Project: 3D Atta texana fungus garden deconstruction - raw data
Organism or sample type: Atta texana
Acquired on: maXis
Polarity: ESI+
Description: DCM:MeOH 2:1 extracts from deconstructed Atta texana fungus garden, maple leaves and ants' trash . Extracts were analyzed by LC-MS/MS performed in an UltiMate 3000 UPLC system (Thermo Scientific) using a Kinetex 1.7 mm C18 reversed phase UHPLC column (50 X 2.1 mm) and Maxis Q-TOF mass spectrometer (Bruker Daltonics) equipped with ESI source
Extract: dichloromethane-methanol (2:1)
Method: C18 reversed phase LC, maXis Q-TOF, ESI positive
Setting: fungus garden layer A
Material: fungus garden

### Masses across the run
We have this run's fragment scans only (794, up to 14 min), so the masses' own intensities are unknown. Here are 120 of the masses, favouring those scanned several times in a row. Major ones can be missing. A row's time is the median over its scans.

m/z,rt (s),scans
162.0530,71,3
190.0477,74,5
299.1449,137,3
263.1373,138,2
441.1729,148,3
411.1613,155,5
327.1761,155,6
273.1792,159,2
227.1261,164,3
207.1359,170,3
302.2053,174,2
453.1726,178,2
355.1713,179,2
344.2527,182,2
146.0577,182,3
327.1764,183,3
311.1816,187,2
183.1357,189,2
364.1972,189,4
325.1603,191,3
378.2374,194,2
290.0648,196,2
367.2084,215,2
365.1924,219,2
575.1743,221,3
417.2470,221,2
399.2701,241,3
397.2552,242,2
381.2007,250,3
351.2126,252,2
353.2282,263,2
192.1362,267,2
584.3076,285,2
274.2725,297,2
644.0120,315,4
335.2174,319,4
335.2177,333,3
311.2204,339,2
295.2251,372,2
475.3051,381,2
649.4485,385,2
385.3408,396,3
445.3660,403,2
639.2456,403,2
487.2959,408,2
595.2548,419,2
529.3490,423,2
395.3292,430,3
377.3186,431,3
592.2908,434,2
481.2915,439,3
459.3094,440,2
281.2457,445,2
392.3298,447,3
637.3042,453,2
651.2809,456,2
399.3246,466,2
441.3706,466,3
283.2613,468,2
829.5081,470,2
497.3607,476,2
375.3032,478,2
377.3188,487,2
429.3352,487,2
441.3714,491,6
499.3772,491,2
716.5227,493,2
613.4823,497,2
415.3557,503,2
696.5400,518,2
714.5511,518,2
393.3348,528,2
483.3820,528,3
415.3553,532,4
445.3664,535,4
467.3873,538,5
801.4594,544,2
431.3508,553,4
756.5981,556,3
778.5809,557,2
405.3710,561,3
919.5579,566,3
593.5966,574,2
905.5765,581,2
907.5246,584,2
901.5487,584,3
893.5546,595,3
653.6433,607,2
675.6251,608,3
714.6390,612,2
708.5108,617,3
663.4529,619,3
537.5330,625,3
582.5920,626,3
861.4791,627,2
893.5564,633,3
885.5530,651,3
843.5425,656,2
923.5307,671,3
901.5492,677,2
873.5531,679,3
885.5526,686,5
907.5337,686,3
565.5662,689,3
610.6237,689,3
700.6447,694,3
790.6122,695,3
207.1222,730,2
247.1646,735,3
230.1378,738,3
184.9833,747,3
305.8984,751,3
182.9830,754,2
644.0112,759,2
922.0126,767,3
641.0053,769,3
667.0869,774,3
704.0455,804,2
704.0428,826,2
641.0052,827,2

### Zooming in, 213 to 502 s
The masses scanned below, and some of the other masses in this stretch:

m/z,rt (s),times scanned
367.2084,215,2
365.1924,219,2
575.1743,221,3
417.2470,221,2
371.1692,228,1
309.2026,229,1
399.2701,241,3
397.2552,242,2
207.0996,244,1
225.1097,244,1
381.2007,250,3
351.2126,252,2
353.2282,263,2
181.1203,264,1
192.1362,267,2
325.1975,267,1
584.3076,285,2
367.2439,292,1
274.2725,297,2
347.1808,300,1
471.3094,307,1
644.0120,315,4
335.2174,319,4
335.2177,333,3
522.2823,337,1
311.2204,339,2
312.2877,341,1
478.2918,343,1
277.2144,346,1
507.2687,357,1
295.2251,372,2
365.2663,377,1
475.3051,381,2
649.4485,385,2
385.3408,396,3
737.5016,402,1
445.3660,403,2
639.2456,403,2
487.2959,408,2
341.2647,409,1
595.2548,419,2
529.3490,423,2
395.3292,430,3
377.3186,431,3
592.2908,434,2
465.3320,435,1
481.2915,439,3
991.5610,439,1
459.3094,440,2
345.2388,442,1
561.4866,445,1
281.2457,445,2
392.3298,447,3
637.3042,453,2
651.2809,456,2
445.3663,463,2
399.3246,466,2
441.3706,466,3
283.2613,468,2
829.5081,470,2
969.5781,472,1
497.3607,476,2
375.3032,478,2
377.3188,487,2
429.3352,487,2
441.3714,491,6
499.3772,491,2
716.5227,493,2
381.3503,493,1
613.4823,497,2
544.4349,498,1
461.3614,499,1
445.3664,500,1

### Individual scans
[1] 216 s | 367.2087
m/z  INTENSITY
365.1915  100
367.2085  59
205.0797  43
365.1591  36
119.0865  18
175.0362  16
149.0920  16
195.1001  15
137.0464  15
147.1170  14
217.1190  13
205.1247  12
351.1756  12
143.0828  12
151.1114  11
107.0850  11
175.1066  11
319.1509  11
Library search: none. Formula: undetermined. Fragments with one fitting formula: 149.0920 C5H13N2O3+, 147.1170 C11H15+, 107.0850 C8H11+.

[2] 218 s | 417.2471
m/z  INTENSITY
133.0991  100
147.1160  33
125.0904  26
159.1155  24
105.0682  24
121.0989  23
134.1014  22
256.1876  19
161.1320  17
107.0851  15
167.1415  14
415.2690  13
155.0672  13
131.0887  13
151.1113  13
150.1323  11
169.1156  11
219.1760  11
The ion is C21H37O8+. Much of the strong signal is not assigned to this ion.

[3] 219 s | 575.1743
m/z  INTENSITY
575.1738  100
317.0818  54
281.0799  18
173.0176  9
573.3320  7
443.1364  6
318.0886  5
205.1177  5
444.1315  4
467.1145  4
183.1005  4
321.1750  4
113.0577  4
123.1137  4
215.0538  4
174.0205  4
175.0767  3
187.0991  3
The ion is C26H32NaO13+. A better scan would help confirm this.

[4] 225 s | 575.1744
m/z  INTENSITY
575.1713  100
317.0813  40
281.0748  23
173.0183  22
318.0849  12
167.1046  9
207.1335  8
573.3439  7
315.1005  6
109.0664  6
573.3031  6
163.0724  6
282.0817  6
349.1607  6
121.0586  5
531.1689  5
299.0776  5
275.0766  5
The ion is C26H32NaO13+. A better scan would help confirm this.

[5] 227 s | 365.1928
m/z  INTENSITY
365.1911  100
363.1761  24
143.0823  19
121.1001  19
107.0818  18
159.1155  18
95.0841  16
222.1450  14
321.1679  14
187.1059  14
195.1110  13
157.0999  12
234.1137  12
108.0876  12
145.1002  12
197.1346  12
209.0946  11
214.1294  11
Best ion formula, uncertain: C18H30NaO6+. A better scan would help confirm this.

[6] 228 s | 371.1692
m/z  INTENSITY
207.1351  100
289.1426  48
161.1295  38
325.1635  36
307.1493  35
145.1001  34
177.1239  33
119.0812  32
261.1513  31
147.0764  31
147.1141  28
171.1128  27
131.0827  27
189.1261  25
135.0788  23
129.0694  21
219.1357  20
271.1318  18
The ion is C18H27O8+. A better scan would help confirm this. Much of the strong signal is not assigned to this ion.

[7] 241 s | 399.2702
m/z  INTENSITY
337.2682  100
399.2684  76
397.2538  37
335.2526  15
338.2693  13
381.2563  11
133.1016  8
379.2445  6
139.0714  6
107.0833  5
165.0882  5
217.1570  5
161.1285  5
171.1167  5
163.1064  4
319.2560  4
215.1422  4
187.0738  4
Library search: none. Formula: undetermined. Fragments with one fitting formula: 133.1016 C10H13+.

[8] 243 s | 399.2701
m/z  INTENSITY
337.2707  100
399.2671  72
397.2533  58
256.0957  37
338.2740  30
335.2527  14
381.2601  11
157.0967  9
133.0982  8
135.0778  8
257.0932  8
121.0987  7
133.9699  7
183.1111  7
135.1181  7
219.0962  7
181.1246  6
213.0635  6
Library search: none. Formula: undetermined. Precursor loses H2O to 381.2601.

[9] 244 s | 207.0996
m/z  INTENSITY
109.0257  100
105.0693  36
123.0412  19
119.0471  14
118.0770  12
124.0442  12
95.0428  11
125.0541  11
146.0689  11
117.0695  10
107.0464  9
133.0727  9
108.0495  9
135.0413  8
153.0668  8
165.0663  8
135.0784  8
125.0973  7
Best ion formula, uncertain: C10H16NaO3+. This ion alone may not settle the call. Estimated probability 0.58.
Peak assignments:
- 105.0693: C8H9+
- 107.0464: C5H8NaO+ (C5H8O2 lost)
- 109.0257: C4H6NaO2+ (C6H10O lost)
- 117.0695: C9H9+
- 118.0770: C9H10+•
- 119.0471: C6H8NaO+ (C4H8O2 lost)
- 123.0412: C5H8NaO2+ (C5H8O lost)
- 135.0413: C6H8NaO2+ (C4H8O lost)
- 135.0784: C7H12NaO+ (C3H4O2 lost)

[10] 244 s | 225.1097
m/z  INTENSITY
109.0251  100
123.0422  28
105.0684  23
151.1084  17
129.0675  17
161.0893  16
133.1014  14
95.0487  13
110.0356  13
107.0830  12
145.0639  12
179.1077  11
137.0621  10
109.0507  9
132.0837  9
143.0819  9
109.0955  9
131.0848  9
Ion C10H18NaO4+, likely [M+Na]+ of C10H18O4; structure open. Estimated probability 0.71.
Peak assignments:
- 95.0487: C6H7O+
- 109.0251: C4H6NaO2+ (C6H12O2 lost)
- 110.0356: C6H6O2+•
- 123.0422: C5H8NaO2+ (C5H10O2 lost)
- 131.0848: C10H11+
- 133.1014: C10H13+
- 151.1084: C8H16NaO+ (C2H2O3 lost)

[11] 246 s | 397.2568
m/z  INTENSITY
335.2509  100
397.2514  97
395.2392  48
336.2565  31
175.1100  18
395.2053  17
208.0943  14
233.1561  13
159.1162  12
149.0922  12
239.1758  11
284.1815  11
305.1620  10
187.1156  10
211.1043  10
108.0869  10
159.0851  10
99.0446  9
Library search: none. Formula: undetermined. Fragments with one fitting formula: 159.1162 C12H15+, 149.0922 C5H13N2O3+, 99.0446 C5H7O2+.

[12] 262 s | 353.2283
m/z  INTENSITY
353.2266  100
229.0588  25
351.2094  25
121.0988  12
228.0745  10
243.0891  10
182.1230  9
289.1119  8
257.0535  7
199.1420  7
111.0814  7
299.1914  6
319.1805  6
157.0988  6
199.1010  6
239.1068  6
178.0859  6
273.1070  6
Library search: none. Formula: undetermined.

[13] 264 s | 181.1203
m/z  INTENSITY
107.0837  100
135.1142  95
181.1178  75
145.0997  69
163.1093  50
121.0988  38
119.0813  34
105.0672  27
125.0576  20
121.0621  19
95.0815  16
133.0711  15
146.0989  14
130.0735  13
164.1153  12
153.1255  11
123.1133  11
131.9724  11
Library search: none. Formula: undetermined. Precursor loses H2O to 163.1093, 2 H2O to 145.0997, CH2O2 to 135.1142, C2H4O2 to 121.0988.

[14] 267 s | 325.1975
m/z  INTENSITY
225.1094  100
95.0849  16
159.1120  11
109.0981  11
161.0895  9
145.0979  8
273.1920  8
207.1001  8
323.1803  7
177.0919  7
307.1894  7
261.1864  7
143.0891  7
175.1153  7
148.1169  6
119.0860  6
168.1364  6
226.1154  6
Best ion formula, uncertain: C16H30NaO5+. Estimated probability 0.57.
Peak assignments:
- 95.0849: C7H11+
- 119.0860: C9H11+
- 225.1094: C10H18NaO4+ (C6H12O lost)

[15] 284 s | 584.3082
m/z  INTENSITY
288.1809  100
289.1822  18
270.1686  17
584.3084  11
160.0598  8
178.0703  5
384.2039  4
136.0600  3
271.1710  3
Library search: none. Ranked ion formulas (unconfirmed): C26H50NO11S+ 0.68. Assuming C26H50NO11S+: peaks explained: 288.1809 C14H26NO5+, 270.1686 C14H24NO4+, 178.0703 C6H12NO5+, 160.0598 C6H10NO4+.

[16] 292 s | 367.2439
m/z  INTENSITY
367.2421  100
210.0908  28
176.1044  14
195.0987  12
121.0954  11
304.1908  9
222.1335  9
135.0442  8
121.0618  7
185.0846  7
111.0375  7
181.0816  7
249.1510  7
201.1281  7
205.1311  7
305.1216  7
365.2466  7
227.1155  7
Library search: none. Formula: undetermined.

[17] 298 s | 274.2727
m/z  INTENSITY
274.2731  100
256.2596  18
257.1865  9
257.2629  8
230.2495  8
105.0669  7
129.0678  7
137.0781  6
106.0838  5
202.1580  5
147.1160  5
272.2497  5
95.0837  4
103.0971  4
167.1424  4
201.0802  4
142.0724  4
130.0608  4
The ion is C16H36NO2+. A better scan would help confirm this.

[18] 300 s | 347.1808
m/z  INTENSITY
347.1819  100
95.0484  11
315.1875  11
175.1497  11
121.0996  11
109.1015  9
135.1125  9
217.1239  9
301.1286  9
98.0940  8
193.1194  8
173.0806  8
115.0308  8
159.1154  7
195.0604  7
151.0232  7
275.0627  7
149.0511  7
Best ion formula, uncertain: C18H28NaO5+. This ion alone may not settle the call.

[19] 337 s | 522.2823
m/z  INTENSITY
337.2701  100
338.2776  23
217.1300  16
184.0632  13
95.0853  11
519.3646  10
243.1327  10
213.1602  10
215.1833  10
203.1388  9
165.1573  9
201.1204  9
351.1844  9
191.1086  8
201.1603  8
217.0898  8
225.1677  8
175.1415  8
Best ion formula, uncertain: C24H45NO9P+. A better scan would help confirm this.

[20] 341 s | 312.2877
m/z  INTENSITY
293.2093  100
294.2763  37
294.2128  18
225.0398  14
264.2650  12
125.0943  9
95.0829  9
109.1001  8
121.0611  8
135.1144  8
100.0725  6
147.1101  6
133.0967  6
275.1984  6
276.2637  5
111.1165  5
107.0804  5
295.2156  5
The ion is C19H38NO2+. Much of the strong signal is not assigned to this ion.

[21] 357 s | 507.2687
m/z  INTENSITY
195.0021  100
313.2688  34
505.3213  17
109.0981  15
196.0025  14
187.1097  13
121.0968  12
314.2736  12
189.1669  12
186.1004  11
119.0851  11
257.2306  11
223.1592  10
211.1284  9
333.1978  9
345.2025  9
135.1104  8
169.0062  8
Tentatively the lipid LPG 16:0 (C22H45O9P, [M+Na]+). Estimated probability 0.67.
Peak assignments:
- 119.0851: C9H11+
- 195.0021: C3H9NaO6P+

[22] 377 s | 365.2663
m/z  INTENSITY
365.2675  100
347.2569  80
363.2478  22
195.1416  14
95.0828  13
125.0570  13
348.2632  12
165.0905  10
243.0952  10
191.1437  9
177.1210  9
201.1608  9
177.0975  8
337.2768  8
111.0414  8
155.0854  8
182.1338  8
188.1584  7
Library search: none. Ranked ion formulas (unconfirmed): C22H37O4+ 0.57. Assuming C22H37O4+: assigned product ions: 347.2569 C22H35O3+, 191.1437 C13H19O+, 165.0905 C10H13O2+, 155.0854 C12H11+. Precursor loses H2O to 347.2569.

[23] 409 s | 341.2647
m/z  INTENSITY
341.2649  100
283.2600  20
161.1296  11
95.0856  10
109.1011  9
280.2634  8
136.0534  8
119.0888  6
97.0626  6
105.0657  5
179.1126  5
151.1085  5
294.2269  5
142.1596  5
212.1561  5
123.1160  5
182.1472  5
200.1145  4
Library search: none. Formula: undetermined. Fragments with one fitting formula: 123.1160 C9H15+, 109.1011 C8H13+, 105.0657 C3H9N2O2+, 95.0856 C7H11+.

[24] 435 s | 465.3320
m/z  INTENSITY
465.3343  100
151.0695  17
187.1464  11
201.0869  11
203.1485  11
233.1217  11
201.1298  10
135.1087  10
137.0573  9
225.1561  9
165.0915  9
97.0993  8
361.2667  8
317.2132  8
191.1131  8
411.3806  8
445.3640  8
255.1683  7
Best ion formula, uncertain: C29H46NaO3+. This ion alone may not settle the call.

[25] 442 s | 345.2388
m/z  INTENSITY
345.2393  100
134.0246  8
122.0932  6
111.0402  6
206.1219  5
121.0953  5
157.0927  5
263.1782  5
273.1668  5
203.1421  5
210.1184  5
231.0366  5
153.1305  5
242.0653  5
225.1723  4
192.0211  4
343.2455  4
Best ion formula, uncertain: C20H34NaO3+. A better scan would help confirm this.

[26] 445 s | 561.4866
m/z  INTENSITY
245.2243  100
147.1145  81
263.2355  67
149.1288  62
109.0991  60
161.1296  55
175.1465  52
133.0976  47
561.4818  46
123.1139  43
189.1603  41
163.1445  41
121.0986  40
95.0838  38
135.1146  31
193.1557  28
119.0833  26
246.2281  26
The ion is C36H65O4+. A better scan would help confirm this. Much of the strong signal is not assigned to this ion.

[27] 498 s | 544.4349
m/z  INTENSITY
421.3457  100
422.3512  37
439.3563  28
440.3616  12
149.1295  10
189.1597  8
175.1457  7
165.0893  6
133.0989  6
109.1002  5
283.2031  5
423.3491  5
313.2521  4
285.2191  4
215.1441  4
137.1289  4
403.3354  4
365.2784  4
Ion C34H58NO4+, likely [M+NH4]+ of C34H54O4; structure open. Much of the strong signal is not assigned to this ion.

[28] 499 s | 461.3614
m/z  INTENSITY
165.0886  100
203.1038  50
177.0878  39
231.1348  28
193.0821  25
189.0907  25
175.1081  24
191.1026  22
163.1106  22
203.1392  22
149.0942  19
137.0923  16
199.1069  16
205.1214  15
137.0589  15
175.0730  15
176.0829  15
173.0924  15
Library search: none. Formula: undetermined.

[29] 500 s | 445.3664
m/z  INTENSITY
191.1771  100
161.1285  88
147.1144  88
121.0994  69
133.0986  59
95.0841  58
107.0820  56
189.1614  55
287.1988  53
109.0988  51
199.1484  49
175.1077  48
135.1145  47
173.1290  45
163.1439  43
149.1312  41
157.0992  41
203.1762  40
Ion C29H49O3+, likely [M+H]+ of C29H48O3; structure open. Much of the strong signal is not assigned to this ion.

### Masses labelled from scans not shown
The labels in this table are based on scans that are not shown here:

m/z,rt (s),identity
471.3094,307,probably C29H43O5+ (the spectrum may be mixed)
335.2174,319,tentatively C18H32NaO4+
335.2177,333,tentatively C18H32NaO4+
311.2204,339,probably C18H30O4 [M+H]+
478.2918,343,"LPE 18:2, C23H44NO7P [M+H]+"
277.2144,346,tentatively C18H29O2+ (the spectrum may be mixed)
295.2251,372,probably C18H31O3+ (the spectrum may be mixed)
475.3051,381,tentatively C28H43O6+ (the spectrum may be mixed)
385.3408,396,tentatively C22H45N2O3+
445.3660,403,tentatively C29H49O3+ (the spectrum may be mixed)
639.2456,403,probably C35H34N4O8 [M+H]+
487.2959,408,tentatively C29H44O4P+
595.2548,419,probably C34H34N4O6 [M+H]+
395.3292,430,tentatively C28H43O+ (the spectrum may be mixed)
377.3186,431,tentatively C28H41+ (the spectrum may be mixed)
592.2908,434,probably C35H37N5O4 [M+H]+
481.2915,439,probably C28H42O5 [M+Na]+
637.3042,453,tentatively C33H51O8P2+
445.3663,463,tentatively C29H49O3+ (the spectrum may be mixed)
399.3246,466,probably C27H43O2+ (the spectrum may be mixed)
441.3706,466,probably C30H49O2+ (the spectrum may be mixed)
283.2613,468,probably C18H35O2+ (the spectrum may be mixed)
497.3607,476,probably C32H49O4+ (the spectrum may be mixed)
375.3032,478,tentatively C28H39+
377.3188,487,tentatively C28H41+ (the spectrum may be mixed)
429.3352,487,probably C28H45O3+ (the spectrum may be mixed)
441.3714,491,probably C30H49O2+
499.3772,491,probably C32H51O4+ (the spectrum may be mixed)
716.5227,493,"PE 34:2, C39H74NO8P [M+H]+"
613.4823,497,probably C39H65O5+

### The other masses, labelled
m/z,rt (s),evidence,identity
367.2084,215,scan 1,no label
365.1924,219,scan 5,tentatively C18H30NaO6+
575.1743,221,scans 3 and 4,probably C26H32NaO13+
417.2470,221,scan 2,probably C21H37O8+ (the spectrum may be mixed)
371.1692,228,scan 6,probably C18H27O8+ (the spectrum may be mixed)
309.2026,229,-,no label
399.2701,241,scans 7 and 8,no label
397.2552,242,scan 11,no label
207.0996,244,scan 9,tentatively C10H16NaO3+
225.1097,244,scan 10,probably C10H18O4 [M+Na]+
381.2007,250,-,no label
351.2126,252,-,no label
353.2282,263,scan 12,no label
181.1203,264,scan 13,no label
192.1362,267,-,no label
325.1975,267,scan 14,tentatively C16H30NaO5+
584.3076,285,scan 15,no label
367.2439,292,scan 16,no label
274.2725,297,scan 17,probably C16H36NO2+
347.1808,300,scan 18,tentatively C18H28NaO5+
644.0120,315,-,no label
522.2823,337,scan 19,tentatively C24H45NO9P+
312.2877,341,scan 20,probably C19H38NO2+ (the spectrum may be mixed)
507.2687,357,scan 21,"tentatively LPG 16:0, C22H45O9P [M+Na]+"
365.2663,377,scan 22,no label
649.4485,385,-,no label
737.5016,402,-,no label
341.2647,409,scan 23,no label
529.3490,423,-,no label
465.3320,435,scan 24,tentatively C29H46NaO3+
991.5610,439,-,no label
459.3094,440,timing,probably [M+H]+ of the molecule that gives 481.2915 (C28H42O5)
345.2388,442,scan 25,tentatively C20H34NaO3+
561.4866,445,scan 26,probably C36H65O4+ (the spectrum may be mixed)
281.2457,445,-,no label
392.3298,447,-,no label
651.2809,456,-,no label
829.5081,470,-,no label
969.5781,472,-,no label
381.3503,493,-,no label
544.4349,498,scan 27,probably C34H54O4 [M+NH4]+ (the spectrum may be mixed)
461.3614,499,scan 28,no label
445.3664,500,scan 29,probably C29H48O3 [M+H]+ (the spectrum may be mixed)

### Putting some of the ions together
- At 439 s, 2 masses probably come from one molecule, C28H42O5: 481.2915 [M+Na]+ and 459.3094 [M+H]+.